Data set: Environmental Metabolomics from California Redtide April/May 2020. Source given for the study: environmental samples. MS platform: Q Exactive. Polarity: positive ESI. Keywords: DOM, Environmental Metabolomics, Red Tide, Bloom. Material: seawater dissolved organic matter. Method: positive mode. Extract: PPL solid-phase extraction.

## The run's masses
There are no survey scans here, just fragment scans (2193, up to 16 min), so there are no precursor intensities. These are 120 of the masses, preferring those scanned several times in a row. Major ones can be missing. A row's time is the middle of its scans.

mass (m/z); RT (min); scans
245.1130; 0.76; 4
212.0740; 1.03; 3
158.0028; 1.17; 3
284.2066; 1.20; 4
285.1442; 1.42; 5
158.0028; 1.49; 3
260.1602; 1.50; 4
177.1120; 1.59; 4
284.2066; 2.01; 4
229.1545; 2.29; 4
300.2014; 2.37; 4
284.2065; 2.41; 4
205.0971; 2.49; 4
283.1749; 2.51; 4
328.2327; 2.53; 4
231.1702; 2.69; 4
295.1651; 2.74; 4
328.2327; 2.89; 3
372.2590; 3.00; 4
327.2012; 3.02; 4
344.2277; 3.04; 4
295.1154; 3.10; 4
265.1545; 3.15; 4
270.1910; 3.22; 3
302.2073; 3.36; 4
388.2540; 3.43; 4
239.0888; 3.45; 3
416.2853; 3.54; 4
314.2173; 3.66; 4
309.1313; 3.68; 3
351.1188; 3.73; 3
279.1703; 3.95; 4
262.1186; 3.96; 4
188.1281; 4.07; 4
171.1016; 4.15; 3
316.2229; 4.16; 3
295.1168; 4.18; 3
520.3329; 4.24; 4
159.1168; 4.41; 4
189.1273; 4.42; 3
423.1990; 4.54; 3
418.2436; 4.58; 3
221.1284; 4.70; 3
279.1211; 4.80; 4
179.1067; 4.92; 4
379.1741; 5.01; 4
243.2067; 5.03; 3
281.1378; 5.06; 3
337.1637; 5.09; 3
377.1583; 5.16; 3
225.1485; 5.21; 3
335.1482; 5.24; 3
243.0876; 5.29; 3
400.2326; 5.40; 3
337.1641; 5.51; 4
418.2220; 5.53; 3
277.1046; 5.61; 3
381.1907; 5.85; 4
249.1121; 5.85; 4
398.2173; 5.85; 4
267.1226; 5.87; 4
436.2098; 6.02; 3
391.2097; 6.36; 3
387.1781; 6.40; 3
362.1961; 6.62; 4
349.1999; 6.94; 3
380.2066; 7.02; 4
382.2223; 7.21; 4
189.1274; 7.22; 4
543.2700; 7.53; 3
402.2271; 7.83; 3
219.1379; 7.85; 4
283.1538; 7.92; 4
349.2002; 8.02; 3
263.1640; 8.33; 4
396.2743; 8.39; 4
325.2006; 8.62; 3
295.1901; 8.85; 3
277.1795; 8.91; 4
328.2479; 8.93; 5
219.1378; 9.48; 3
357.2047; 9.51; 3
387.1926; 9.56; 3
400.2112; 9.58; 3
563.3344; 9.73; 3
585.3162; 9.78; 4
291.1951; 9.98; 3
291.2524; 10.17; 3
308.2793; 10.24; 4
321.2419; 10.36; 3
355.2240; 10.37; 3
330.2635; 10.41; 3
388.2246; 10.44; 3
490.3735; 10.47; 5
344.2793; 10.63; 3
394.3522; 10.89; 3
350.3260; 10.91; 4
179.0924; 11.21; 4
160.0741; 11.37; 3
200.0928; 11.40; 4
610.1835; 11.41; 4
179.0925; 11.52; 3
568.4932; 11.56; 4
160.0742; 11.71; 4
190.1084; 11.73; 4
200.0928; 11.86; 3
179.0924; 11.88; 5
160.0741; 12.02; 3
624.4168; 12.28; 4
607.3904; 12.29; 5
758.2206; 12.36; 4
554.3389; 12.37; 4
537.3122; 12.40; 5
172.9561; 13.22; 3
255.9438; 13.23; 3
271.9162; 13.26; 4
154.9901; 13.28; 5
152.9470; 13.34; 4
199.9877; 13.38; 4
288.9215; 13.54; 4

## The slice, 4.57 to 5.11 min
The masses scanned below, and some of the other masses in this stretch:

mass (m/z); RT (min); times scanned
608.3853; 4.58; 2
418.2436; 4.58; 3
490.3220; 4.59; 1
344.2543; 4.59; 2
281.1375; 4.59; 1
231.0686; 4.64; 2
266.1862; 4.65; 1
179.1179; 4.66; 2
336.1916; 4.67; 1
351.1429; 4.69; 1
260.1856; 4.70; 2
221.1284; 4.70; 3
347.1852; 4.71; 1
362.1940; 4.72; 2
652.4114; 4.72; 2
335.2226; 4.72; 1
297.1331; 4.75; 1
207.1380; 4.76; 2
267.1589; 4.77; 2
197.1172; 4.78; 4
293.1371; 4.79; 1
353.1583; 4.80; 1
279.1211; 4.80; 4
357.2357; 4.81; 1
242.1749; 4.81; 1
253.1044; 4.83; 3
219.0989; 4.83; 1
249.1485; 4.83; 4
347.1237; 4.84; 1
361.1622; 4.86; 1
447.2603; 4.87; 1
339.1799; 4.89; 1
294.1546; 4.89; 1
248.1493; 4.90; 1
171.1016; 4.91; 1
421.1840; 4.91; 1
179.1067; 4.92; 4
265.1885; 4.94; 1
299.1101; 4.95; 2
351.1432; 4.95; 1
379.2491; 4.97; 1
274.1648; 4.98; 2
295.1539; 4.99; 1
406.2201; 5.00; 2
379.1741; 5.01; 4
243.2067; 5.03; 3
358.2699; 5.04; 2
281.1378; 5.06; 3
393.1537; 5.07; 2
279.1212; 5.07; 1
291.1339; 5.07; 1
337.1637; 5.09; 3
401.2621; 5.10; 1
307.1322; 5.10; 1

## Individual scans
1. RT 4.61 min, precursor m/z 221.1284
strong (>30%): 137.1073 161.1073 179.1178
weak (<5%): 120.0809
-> Likely formula C12H16N2O2 ([M+H]+, ion C12H17N2O2+).
Peak formulas, by exact mass:
  179.1178 C10H15N2O+ loss of C2H2O
  161.1073 C10H13N2+ loss of C2H4O2
  137.1073 C8H13N2+ loss of C4H4O2

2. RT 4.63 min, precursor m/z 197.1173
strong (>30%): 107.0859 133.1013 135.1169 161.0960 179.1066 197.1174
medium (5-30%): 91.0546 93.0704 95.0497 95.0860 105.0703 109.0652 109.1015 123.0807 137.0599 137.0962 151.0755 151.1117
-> Putatively Loliolide (C11H16O3, [M+H]+): OC1CC(C)(C)C2=CC(=O)OC2(C)C1.
Peak formulas, by exact mass:
  197.1174 C11H17O3+ (precursor)
  179.1066 C11H15O2+ loss of H2O
  161.0960 C11H13O+ loss of 2 H2O
  151.1117 C10H15O+ loss of CH2O2
  151.0755 C9H11O2+ loss of C2H6O
  137.0962 C9H13O+ loss of C2H4O2
  137.0599 C8H9O2+ loss of C3H8O
  135.1169 C10H15+ loss of CH2O3
  123.0807 C8H11O+ loss of C3H6O2
  109.1015 C8H13+ loss of C3H4O3
  109.0652 C7H9O+ loss of C4H8O2
  107.0859 C8H11+ loss of C3H6O3
  105.0703 C8H9+ loss of C3H8O3
  95.0860 C7H11+
  95.0497 C6H7O+
  93.0704 C7H9+
  91.0546 C7H7+

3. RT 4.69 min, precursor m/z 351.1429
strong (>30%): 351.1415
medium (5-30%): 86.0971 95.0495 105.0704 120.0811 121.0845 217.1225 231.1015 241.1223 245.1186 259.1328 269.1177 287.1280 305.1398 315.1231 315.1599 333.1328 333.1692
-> Neutral losses: H2O to 333.1328, 2 H2O to 315.1231, CH2O2 + H2O to 287.1280. By mass alone: 120.0811 C8H10N+, 105.0704 C8H9+, 95.0495 C6H7O+, 86.0971 C5H12N+. Often a marker: 120.0811 (phenylalanine immonium), 86.0971 (leucine or isoleucine immonium); isomers are possible. No confident formula. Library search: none.

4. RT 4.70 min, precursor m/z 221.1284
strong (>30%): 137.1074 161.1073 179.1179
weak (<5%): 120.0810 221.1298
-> Ion formula C12H17N2O2+; adduct and structure open.
Peak formulas, by exact mass:
  221.1298 C12H17N2O2+ (precursor)
  179.1179 C10H15N2O+ loss of C2H2O
  161.1073 C10H13N2+ loss of C2H4O2
  137.1074 C8H13N2+ loss of C4H4O2

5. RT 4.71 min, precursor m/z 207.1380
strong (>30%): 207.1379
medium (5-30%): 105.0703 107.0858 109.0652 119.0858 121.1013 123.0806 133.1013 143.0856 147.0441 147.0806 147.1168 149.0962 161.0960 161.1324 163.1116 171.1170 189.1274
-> Likely formula C13H18O2 ([M+H]+, ion C13H19O2+).
Peak formulas, by exact mass:
  207.1379 C13H19O2+ (precursor)
  189.1274 C13H17O+ loss of H2O
  171.1170 C13H15+ loss of 2 H2O
  163.1116 C11H15O+ loss of C2H4O
  161.1324 C12H17+ loss of CH2O2
  161.0960 C11H13O+ loss of C2H6O
  149.0962 C10H13O+ loss of C3H6O
  147.1168 C11H15+ loss of C2H4O2
  147.0806 C10H11O+ loss of C3H8O
  143.0856 C11H11+
  123.0806 C8H11O+ loss of C5H8O
  119.0858 C9H11+ loss of C4H8O2
  109.0652 C7H9O+ loss of C6H10O
  107.0858 C8H11+
  105.0703 C8H9+

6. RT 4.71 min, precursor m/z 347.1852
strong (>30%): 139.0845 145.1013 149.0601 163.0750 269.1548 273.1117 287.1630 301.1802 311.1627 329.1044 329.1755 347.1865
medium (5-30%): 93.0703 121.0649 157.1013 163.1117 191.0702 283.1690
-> Ion formula C20H27O5+; adduct and structure open.
Peak formulas, by exact mass:
  347.1865 C20H27O5+ (precursor)
  329.1755 C20H25O4+ loss of H2O
  301.1802 C19H25O3+ loss of CH2O2
  283.1690 C19H23O2+ loss of CH2O2 + H2O
  273.1117 C16H17O4+ loss of C4H10O
  269.1548 C18H21O2+ loss of C2H6O3
  191.0702 C11H11O3+
  163.1117 C11H15O+
  163.0750 C10H11O2+
  157.1013 C12H13+
  149.0601 C9H9O2+
  121.0649 C8H9O+
  93.0703 C7H9+

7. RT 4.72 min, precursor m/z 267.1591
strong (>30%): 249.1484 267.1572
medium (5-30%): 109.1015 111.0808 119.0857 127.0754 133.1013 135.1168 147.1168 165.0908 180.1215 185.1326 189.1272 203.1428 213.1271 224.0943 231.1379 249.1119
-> Ion formula C15H23O4+; adduct and structure open.
Peak formulas, by exact mass:
  267.1572 C15H23O4+ (precursor)
  249.1484 C15H21O3+ loss of H2O
  231.1379 C15H19O2+ loss of 2 H2O
  213.1271 C15H17O+ loss of 3 H2O
  203.1428 C14H19O+ loss of CH2O2 + H2O
  189.1272 C13H17O+ loss of C2H6O3
  185.1326 C14H17+
  165.0908 C10H13O2+
  147.1168 C11H15+
  135.1168 C10H15+
  127.0754 C7H11O2+
  119.0857 C9H11+
  111.0808 C7H11O+
  109.1015 C8H13+

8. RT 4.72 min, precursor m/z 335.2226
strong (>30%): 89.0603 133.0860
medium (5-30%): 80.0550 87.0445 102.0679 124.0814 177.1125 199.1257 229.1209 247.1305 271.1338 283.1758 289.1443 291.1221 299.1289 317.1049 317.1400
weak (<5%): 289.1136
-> Likely formula C20H30O4 ([M+H]+, ion C20H31O4+).
Peak formulas, by exact mass:
  87.0445 C4H7O2+

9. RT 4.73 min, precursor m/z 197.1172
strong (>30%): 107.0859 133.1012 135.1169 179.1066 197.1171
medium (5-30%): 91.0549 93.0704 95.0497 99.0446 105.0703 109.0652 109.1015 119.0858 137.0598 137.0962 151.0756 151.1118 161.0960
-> Putatively Loliolide (C11H16O3, [M+H]+): CC1(C)CC(O)CC2(C)OC(=O)C=C12.
Peak formulas, by exact mass:
  197.1171 C11H17O3+ (precursor)
  179.1066 C11H15O2+ loss of H2O
  161.0960 C11H13O+ loss of 2 H2O
  151.1118 C10H15O+ loss of CH2O2
  151.0756 C9H11O2+ loss of C2H6O
  137.0962 C9H13O+ loss of C2H4O2
  137.0598 C8H9O2+ loss of C3H8O
  135.1169 C10H15+ loss of CH2O3
  119.0858 C9H11+ loss of C2H6O3
  109.1015 C8H13+ loss of C3H4O3
  109.0652 C7H9O+ loss of C4H8O2
  107.0859 C8H11+ loss of C3H6O3
  105.0703 C8H9+ loss of C3H8O3
  99.0446 C5H7O2+ loss of C6H10O
  95.0497 C6H7O+
  93.0704 C7H9+
  91.0549 C7H7+

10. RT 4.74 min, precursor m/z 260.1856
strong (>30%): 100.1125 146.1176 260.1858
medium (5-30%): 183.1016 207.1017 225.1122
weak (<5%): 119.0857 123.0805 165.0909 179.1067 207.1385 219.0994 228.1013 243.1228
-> Best ion formula, uncertain: C13H26NO4+.
Peak formulas, by exact mass:
  260.1858 C13H26NO4+ (precursor)
  183.1016 C10H15O3+
  146.1176 C7H16NO2+
  100.1125 C6H14N+

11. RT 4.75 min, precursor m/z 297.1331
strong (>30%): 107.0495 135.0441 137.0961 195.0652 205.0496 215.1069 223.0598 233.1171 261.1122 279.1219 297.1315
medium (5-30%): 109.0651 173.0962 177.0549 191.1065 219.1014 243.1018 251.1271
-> Neutral losses: 2 H2O to 261.1122, 3 H2O to 243.1018, CH2O2 + H2O to 233.1171. By mass alone: 137.0961 C9H13O+, 109.0651 C7H9O+, 107.0495 C7H7O+. No confident formula. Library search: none.

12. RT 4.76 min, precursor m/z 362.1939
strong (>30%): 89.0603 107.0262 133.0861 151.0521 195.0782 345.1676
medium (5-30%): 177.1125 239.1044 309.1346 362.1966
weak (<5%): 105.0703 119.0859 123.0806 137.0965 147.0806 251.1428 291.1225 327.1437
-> [M+NH4]+ of C14H29ClO7; best candidate, uncertain: OCCOCCOCCOCCOCCOCCOCCCl. Likely class: Organooxygen compounds.
Peak formulas, by exact mass:
  362.1966 C14H33ClNO7+ (precursor)
  345.1676 C14H30ClO7+ loss of NH3
  195.0782 C8H16ClO3+
  177.1125 C8H17O4+
  151.0521 C6H12ClO2+
  107.0262 C4H8ClO+
  89.0603 C4H9O2+
Candidates for C14H29ClO7 [M+NH4]+, with the chance of each:
  0.62 OCCOCCOCCOCCOCCOCCOCCCl
  0.38 other

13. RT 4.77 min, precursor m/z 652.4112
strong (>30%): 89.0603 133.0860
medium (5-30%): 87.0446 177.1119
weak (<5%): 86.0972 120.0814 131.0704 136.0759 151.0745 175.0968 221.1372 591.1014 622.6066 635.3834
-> Tentative: HO-PEG14-OH (C28H58O15, [M+NH4]+), OCCOCCOCCOCCOCCOCCOCCOCCOCCOCCOCCOCCOCCOCCO, or a close isomer.
Peak formulas, by exact mass:
  177.1119 C8H17O4+
  175.0968 C8H15O4+
  131.0704 C6H11O3+
  89.0603 C4H9O2+
  87.0446 C4H7O2+

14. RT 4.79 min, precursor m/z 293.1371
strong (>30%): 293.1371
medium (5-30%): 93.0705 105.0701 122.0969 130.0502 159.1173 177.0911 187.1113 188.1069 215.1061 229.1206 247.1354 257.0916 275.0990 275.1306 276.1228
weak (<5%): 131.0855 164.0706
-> Neutral losses: CH2O2 + H2O to 229.1206, C6H10O5 to 131.0855. By mass alone: 159.1173 C12H15+, 131.0855 C10H11+, 130.0502 C5H8NO3+, 122.0969 C8H12N+, 105.0701 C8H9+, 93.0705 C7H9+. No confident formula. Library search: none.

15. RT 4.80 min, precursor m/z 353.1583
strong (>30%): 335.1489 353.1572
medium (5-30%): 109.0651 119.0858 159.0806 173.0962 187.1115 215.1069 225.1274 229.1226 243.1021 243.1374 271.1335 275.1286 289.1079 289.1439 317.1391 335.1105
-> Neutral losses: H2O to 335.1489, 2 H2O to 317.1391, CH2O2 + H2O to 289.1439, C6H12O6 to 173.0962. Formula candidates: C18H25O7+ 0.89. The first would be C18H24O7 as [M+H]+. If C18H25O7+: peaks explained: 335.1489 C18H23O6+, 317.1391 C18H21O5+, 289.1439 C17H21O4+, 289.1079 C16H17O5+, 275.1286 C16H19O4+, 271.1335 C17H19O3+, 243.1374 C16H19O2+, 243.1021 C15H15O3+, 229.1226 C15H17O2+, 225.1274 C16H17O+, 215.1069 C14H15O2+, 187.1115 C13H15O+, 173.0962 C12H13O+, 159.0806 C11H11O+, 119.0858 C9H11+, 109.0651 C7H9O+. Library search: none. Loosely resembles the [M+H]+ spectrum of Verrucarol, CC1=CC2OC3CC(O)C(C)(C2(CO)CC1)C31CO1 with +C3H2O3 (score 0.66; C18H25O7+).

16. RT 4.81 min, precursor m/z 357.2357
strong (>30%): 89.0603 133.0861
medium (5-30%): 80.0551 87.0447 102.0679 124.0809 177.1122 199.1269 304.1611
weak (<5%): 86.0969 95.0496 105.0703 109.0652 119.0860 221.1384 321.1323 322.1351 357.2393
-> By mass alone: 89.0603 C4H9O2+, 87.0447 C4H7O2+. Often a marker: 89.0603 (polyethylene glycol unit); isomers are possible. No confident formula. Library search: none.

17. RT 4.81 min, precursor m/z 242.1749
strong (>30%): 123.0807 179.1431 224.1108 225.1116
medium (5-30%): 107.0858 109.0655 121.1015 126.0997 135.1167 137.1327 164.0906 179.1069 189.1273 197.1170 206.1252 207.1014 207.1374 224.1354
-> Likely formula C13H20O3 ([M+NH4]+, ion C13H24NO3+).
Peak formulas, by exact mass:
  207.1374 C13H19O2+ loss of H2O + NH3
  197.1170 C11H17O3+ loss of C2H7N
  189.1273 C13H17O+ loss of 2 H2O + NH3
  179.1431 C12H19O+ loss of CH5NO2
  179.1069 C11H15O2+
  137.1327 C10H17+
  135.1167 C10H15+
  123.0807 C8H11O+
  109.0655 C7H9O+
  107.0858 C8H11+

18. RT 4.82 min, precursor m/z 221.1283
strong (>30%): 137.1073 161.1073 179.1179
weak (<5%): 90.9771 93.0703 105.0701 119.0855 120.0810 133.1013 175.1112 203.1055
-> Likely formula C12H16N2O2 ([M+H]+, ion C12H17N2O2+).
Peak formulas, by exact mass:
  179.1179 C10H15N2O+ loss of C2H2O
  161.1073 C10H13N2+ loss of C2H4O2
  137.1073 C8H13N2+ loss of C4H4O2

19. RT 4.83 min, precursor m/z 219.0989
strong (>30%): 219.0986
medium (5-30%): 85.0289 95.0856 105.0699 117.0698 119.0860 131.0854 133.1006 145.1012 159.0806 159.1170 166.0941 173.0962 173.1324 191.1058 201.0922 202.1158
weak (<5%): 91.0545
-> By mass alone: 119.0860 C9H11+, 105.0699 C8H9+, 95.0856 C7H11+, 91.0545 C7H7+, 85.0289 C4H5O2+. Often a marker: 91.0545 (benzyl or tropylium); isomers are possible. No confident formula. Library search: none.

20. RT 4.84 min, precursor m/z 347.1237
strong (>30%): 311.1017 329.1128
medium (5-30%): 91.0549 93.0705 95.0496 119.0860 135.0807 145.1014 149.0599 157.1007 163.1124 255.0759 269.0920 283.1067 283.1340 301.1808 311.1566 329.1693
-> Ion formula C17H19N2O6+; adduct and structure open.
Peak formulas, by exact mass:
  329.1128 C17H17N2O5+ loss of H2O
  269.0920 C15H13N2O3+ loss of C2H6O3
  255.0759 C14H11N2O3+ loss of C3H8O3
  163.1124 C11H15O+
  157.1007 C12H13+
  149.0599 C9H9O2+
  119.0860 C9H11+
  95.0496 C6H7O+
  93.0705 C7H9+
  91.0549 C7H7+

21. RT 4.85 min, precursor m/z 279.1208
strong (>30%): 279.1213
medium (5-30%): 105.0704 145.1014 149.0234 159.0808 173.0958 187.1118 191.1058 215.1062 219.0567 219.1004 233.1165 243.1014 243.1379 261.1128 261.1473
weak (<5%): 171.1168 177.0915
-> Best ion formula, uncertain: C13H20NaO5+. Another ion of the same compound would help confirm this.
Peak formulas, by exact mass:
  279.1213 C13H20NaO5+ (precursor)
  219.1004 C11H16NaO3+ loss of C2H4O2
  187.1118 C13H15O+
  177.0915 C11H13O2+
  173.0958 C12H13O+
  159.0808 C11H11O+
  149.0234 C8H5O3+
  105.0704 C8H9+

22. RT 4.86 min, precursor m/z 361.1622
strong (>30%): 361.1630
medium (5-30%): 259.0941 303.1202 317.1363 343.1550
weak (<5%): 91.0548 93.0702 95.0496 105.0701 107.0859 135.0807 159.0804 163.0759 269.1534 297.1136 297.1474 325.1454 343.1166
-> Likely formula C18H26O6 ([M+Na]+, ion C18H26NaO6+). Another ion of the same compound would help confirm this.
Peak formulas, by exact mass:
  361.1630 C18H26NaO6+ (precursor)
  317.1363 C16H22NaO5+ loss of C2H4O
  303.1202 C15H20NaO5+ loss of C3H6O
  297.1474 C17H22NaO3+ loss of CH2O2 + H2O
  269.1534 C18H21O2+
  259.0941 C13H16NaO4+
  163.0759 C10H11O2+
  159.0804 C11H11O+
  107.0859 C8H11+
  105.0701 C8H9+
  95.0496 C6H7O+
  93.0702 C7H9+
  91.0548 C7H7+

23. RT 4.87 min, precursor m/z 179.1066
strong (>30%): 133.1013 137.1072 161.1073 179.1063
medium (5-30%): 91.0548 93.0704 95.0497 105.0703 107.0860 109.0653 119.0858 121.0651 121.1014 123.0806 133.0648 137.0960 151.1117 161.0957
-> Ion formula C11H15O2+; adduct and structure open.
Peak formulas, by exact mass:
  179.1063 C11H15O2+ (precursor)
  161.0957 C11H13O+ loss of H2O
  151.1117 C10H15O+ loss of CO
  137.0960 C9H13O+ loss of C2H2O
  133.0648 C9H9O+ loss of C2H6O
  123.0806 C8H11O+ loss of C3H4O
  121.0651 C8H9O+ loss of C3H6O
  119.0858 C9H11+ loss of C2H4O2
  109.0653 C7H9O+ loss of C4H6O
  107.0860 C8H11+ loss of C3H4O2
  105.0703 C8H9+ loss of C3H6O2
  95.0497 C6H7O+ loss of C5H8O
  93.0704 C7H9+ loss of C4H6O2
  91.0548 C7H7+ loss of C4H8O2
Candidates for C11H16O3 [M+H-H2O]+, with the chance of each:
  0.12 Loliolide, CC1(C)CC(O)CC2(C)OC(=O)C=C12
  0.88 other

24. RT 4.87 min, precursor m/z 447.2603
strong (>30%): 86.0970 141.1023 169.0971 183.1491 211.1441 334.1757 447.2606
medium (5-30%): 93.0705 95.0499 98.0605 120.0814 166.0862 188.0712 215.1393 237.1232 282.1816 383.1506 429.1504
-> Likely formula C23H34N4O5 ([M+H]+, ion C23H35N4O5+).
Peak formulas, by exact mass:
  447.2606 C23H35N4O5+ (precursor)
  334.1757 C17H24N3O4+
  282.1816 C14H24N3O3+
  237.1232 C12H17N2O3+
  215.1393 C10H19N2O3+
  211.1441 C11H19N2O2+
  188.0712 C11H10NO2+
  183.1491 C10H19N2O+
  169.0971 C8H13N2O2+
  166.0862 C9H12NO2+
  141.1023 C7H13N2O+
  120.0814 C8H10N+
  98.0605 C5H8NO+
  95.0499 C6H7O+
  93.0705 C7H9+
  86.0970 C5H12N+
Candidates for C23H34N4O5 [M+H]+, with the chance of each:
  0.06 CC(C)CC(N)C(=O)N1CCCC1C(=O)NC(C)C(=O)NC(Cc1ccccc1)C(=O)O (in silico)
  0.04 CCC(C)C(N)C(=O)N1CCCC1C(=O)NC(C)C(=O)NC(Cc1ccccc1)C(=O)O (in silico)
  0.90 other

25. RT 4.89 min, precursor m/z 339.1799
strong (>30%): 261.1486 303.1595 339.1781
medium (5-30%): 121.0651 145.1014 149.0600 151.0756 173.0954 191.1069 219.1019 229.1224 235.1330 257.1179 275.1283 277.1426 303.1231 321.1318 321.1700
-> Neutral losses: H2O to 321.1700, 2 H2O to 303.1595. Formula candidates: C18H27O6+ 0.90. If C18H27O6+: assigned ions: 321.1700 C18H25O5+, 303.1595 C18H23O4+, 275.1283 C16H19O4+, 261.1486 C16H21O3+, 257.1179 C16H17O3+, 235.1330 C14H19O3+, 229.1224 C15H17O2+, 219.1019 C13H15O3+, 191.1069 C12H15O2+, 173.0954 C12H13O+, 151.0756 C9H11O2+, 149.0600 C9H9O2+, 121.0651 C8H9O+. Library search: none.

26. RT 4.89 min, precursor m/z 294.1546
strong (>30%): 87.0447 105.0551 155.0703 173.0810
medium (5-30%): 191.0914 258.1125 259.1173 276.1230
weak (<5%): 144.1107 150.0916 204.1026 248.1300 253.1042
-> [M+NH4]+ of C12H20O7; best candidate, uncertain: 3R-[3R-(3R-Hydroxybutyryloxy)-butyryloxy)buteric acid, CC(O)CC(=O)OC(C)CC(=O)OC(C)CC(=O)O. Likely class: Carboxylic acids and derivatives.
Peak formulas, by exact mass:
  259.1173 C12H19O6+ loss of H2O + NH3
  191.0914 C8H15O5+
  173.0810 C8H13O4+
  155.0703 C8H11O3+
  150.0916 C9H12NO+
  105.0551 C4H9O3+
  87.0447 C4H7O2+
Candidates for C12H20O7 [M+NH4]+, with the chance of each:
  0.69 3R-[3R-(3R-Hydroxybutyryloxy)-butyryloxy)buteric acid, CC(O)CC(=O)OC(C)CC(=O)OC(C)CC(=O)O
  0.31 other

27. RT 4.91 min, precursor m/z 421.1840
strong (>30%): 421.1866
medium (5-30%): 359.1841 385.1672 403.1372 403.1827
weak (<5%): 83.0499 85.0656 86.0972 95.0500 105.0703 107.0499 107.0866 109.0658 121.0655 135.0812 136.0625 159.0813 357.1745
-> By mass alone: 121.0655 C8H9O+, 107.0499 C7H7O+, 105.0703 C8H9+, 83.0499 C5H7O+. No confident formula. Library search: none.

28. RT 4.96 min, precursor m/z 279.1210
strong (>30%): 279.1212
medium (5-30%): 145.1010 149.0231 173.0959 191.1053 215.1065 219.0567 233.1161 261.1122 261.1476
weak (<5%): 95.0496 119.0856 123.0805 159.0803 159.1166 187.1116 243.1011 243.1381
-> Neutral losses: H2O to 261.1122, 2 H2O to 243.1011, CH2O2 to 233.1161, CH2O2 + H2O to 215.1065. By mass alone: 159.1166 C12H15+, 123.0805 C8H11O+, 119.0856 C9H11+, 95.0496 C6H7O+. No confident formula. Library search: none.

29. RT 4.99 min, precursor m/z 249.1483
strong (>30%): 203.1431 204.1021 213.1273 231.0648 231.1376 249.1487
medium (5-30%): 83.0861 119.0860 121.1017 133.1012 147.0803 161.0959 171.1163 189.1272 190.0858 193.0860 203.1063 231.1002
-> Likely formula C15H20O3 ([M+H]+, ion C15H21O3+).
Peak formulas, by exact mass:
  249.1487 C15H21O3+ (precursor)
  231.1376 C15H19O2+ loss of H2O
  213.1273 C15H17O+ loss of 2 H2O
  203.1431 C14H19O+ loss of CH2O2
  203.1063 C13H15O2+ loss of C2H6O
  193.0860 C11H13O3+ loss of C4H8
  189.1272 C13H17O+ loss of C2H4O2
  171.1163 C13H15+ loss of C2H6O3
  161.0959 C11H13O+ loss of C4H8O2
  147.0803 C10H11O+
  119.0860 C9H11+
  83.0861 C6H11+

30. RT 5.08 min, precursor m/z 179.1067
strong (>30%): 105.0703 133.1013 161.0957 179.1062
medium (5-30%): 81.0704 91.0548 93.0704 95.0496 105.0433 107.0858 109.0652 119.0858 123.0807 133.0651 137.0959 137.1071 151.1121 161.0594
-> Likely formula C11H14O2 ([M+H]+, ion C11H15O2+).
Peak formulas, by exact mass:
  179.1062 C11H15O2+ (precursor)
  161.0957 C11H13O+ loss of H2O
  151.1121 C10H15O+ loss of CO
  137.0959 C9H13O+ loss of C2H2O
  133.0651 C9H9O+ loss of C2H6O
  123.0807 C8H11O+ loss of C3H4O
  119.0858 C9H11+ loss of C2H4O2
  109.0652 C7H9O+ loss of C4H6O
  107.0858 C8H11+ loss of C3H4O2
  105.0703 C8H9+ loss of C3H6O2
  95.0496 C6H7O+ loss of C5H8O
  93.0704 C7H9+ loss of C4H6O2
  91.0548 C7H7+ loss of C4H8O2
  81.0704 C6H9+ loss of C5H6O2
Candidates, with the chance of each:
  0.19 Loliolide, CC1(C)CC(O)CC2(C)OC(=O)C=C12 as [M+H-H2O]+
  0.04 4a,7-dimethyl-6,8a-dihydro-5H-chromen-2-one, CC1=CC2OC(=O)C=CC2(C)CC1 as [M+H]+
  0.77 other

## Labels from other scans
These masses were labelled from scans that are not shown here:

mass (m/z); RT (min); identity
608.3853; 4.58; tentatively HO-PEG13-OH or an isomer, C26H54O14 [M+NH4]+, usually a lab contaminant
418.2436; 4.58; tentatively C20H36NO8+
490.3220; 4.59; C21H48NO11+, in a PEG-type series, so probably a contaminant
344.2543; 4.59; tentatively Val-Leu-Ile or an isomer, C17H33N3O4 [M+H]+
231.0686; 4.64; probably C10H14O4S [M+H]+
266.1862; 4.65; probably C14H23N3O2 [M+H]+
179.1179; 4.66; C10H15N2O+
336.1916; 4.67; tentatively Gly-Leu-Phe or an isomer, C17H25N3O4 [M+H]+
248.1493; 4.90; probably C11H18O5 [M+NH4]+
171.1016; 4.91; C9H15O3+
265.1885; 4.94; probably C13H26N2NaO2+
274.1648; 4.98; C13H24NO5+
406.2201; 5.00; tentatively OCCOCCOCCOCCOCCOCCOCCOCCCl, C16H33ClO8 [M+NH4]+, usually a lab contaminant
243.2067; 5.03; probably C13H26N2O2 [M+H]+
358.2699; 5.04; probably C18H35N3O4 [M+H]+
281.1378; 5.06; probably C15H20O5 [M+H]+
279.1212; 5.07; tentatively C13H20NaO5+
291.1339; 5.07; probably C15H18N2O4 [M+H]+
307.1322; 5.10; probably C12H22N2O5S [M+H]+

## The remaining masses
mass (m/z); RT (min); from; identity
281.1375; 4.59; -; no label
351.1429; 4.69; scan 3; no label
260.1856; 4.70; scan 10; tentatively C13H26NO4+
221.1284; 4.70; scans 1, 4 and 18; probably C12H16N2O2 [M+H]+
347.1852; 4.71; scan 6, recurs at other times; C20H27O5+ (perhaps background, or a peak's tail)
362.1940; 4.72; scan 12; tentatively OCCOCCOCCOCCOCCOCCOCCCl, C14H29ClO7 [M+NH4]+, usually a lab contaminant
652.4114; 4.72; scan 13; tentatively HO-PEG14-OH or an isomer, C28H58O15 [M+NH4]+, usually a lab contaminant
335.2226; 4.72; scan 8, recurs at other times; probably C20H30O4 [M+H]+ (perhaps background, or a peak's tail)
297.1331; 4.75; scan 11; no label
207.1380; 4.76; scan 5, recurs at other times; probably C13H18O2 [M+H]+ (perhaps background, or a peak's tail)
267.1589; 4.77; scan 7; C15H23O4+
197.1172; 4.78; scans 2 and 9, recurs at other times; putatively Loliolide, C11H16O3 [M+H]+ (perhaps background, or a peak's tail)
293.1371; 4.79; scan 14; no label
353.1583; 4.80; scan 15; no label
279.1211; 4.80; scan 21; tentatively C13H20NaO5+
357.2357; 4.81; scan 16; no label
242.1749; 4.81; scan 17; probably C13H20O3 [M+NH4]+
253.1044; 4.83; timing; probably [M+Na]+ of the molecule that gives 248.1493 (C11H18O5)
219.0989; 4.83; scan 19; no label
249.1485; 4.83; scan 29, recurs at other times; probably C15H20O3 [M+H]+ (perhaps background, or a peak's tail)
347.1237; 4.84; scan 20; C17H19N2O6+
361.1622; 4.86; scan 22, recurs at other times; probably C18H26O6 [M+Na]+ (perhaps background, or a peak's tail)
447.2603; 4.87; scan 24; probably C23H34N4O5 [M+H]+
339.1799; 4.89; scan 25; no label
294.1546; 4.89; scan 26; tentatively 3R-[3R-(3R-Hydroxybutyryloxy)-butyryloxy)buteric acid, C12H20O7 [M+NH4]+
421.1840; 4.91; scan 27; no label
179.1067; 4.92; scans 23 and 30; probably C11H14O2 [M+H]+
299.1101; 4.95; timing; probably [M+Na]+ of the molecule that gives 294.1546 (C12H20O7)
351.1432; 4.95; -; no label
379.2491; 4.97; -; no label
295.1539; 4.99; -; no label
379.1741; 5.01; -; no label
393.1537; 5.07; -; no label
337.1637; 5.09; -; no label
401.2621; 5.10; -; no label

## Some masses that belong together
- At 4.89 min, 2 masses probably come from one molecule, tentatively 3R-[3R-(3R-Hydroxybutyryloxy)-butyryloxy)buteric acid (C12H20O7): 294.1546 [M+NH4]+ and 299.1101 [M+Na]+.
- At 4.90 min, 2 masses probably come from one molecule, C11H18O5: 248.1493 [M+NH4]+ and 253.1044 [M+Na]+.